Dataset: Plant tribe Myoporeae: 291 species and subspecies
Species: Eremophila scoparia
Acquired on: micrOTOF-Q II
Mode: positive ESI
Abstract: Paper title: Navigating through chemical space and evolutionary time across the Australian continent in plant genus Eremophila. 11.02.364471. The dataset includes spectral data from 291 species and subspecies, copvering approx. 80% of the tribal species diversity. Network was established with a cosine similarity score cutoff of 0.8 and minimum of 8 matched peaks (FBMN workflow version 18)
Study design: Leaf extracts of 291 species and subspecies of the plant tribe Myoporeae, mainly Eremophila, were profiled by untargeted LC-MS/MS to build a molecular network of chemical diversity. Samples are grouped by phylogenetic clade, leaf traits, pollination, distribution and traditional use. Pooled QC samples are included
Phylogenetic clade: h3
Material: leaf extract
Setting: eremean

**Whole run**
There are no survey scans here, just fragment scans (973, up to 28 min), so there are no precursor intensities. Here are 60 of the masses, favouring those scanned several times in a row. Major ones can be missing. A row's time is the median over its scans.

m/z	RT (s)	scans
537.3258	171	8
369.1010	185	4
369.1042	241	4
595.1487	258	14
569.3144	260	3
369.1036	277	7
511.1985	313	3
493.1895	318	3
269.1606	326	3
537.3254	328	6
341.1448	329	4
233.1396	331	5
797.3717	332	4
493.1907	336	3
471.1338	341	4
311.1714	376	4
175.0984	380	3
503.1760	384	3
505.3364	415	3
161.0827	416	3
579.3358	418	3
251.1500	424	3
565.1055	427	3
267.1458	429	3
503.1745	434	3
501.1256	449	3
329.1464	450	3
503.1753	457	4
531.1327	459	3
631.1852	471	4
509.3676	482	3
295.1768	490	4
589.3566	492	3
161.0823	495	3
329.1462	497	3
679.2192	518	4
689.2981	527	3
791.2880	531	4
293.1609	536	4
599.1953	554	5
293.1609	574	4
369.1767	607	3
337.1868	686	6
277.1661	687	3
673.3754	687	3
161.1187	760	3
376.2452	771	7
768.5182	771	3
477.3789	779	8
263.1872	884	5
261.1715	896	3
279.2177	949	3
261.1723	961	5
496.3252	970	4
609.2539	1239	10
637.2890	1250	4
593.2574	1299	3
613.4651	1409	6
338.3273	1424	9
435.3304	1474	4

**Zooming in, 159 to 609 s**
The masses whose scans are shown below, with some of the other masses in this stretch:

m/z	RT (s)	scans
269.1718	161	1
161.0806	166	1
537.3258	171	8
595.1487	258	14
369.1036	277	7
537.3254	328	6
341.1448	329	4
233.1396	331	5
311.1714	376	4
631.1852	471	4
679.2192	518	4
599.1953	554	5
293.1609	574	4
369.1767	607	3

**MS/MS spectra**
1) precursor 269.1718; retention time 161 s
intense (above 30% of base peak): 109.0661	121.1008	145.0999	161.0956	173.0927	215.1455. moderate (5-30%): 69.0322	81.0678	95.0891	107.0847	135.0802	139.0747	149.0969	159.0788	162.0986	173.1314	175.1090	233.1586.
Likely formula C15H24O4 ([M+H]+, ion C15H25O4+). Much of the strong signal is not assigned to this ion.

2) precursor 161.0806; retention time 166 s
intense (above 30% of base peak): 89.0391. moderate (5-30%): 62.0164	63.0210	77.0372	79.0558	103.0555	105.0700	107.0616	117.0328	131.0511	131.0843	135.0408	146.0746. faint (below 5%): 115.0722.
Likely hydralazine, NN=c1[nH]ncc2ccccc12 (C8H8N4, [M+H]+).
Peaks: 107.0616 C6H7N2+; 79.0558 C6H7+; 77.0372 C6H5+ phenyl; 63.0210 C5H3+
Candidates for C8H8N4 [M+H]+, with the chance of each: hydralazine, NN=c1[nH]ncc2ccccc12: 0.87; something else: 0.13

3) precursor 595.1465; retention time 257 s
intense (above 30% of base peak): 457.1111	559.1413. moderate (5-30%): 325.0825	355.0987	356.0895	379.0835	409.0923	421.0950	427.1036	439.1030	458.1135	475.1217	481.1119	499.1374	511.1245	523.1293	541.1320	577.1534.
Best ion formula, uncertain: C30H27O13+. The call may need more than this one scan.
Peaks: 541.1320 C27H25O12+; 511.1245 C26H23O11+; 499.1374 C29H23O8+; 481.1119 C25H21O10+; 475.1217 C23H23O11+; 457.1111 C23H21O10+; 439.1030 C23H19O9+; 427.1036 C22H19O9+; 409.0923 C22H17O8+; 325.0825 C22H13O3+
Candidates for C30H26O13 [M+H]+, with the chance of each: Tiliroside, O=C(C=Cc1ccc(O)cc1)OCC1OC(Oc2c(-c3ccc(O)cc3)oc3cc(O)cc(O)c3c2=O)C(O)C(O)C1O: 0.21; something else: 0.79

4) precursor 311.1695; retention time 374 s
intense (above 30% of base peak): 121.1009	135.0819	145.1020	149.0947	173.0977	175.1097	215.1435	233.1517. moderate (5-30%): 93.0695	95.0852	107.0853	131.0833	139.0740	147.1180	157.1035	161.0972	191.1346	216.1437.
Best ion formula, uncertain: C14H23N4O4+. The call may need more than this one scan.
Peaks: 173.0977 C12H13O+; 161.0972 C11H13O+; 147.1180 C11H15+; 145.1020 C11H13+; 135.0819 C9H11O+; 131.0833 C5H11N2O2+; 107.0853 C8H11+; 95.0852 C7H11+; 93.0695 C7H9+

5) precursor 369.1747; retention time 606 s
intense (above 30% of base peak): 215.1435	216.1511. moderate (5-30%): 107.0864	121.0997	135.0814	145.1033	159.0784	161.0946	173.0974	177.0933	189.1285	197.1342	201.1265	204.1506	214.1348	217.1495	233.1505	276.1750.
Best ion formula, uncertain: C16H25N4O6+. The call may need more than this one scan.
Peaks: 233.1505 C10H21N2O4+; 214.1348 C13H16N3+; 201.1265 C14H17O+; 189.1285 C13H17O+; 173.0974 C12H13O+; 135.0814 C9H11O+; 107.0864 C8H11+

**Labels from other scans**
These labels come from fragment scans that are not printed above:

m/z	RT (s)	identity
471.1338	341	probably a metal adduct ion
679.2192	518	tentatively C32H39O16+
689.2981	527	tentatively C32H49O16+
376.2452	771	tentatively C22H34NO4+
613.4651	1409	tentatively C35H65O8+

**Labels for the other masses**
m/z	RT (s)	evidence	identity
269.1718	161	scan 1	probably C15H24O4 [M+H]+ (the spectrum may be mixed)
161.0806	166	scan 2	likely hydralazine, C8H8N4 [M+H]+
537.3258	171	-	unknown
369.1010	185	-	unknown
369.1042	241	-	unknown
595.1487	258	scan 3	tentatively C30H27O13+
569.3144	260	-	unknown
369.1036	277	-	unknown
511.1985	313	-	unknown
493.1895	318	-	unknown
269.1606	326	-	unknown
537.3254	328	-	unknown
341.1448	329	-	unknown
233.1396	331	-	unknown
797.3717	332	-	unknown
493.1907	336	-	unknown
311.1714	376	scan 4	tentatively C14H23N4O4+
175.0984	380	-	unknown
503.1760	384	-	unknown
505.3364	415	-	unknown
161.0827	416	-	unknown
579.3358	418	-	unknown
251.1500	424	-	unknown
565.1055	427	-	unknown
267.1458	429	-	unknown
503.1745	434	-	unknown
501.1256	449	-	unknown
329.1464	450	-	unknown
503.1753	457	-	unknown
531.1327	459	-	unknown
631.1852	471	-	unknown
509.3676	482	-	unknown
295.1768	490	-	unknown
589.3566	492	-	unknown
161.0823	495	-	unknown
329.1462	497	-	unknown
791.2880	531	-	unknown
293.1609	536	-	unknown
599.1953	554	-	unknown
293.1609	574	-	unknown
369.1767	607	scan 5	tentatively C16H25N4O6+
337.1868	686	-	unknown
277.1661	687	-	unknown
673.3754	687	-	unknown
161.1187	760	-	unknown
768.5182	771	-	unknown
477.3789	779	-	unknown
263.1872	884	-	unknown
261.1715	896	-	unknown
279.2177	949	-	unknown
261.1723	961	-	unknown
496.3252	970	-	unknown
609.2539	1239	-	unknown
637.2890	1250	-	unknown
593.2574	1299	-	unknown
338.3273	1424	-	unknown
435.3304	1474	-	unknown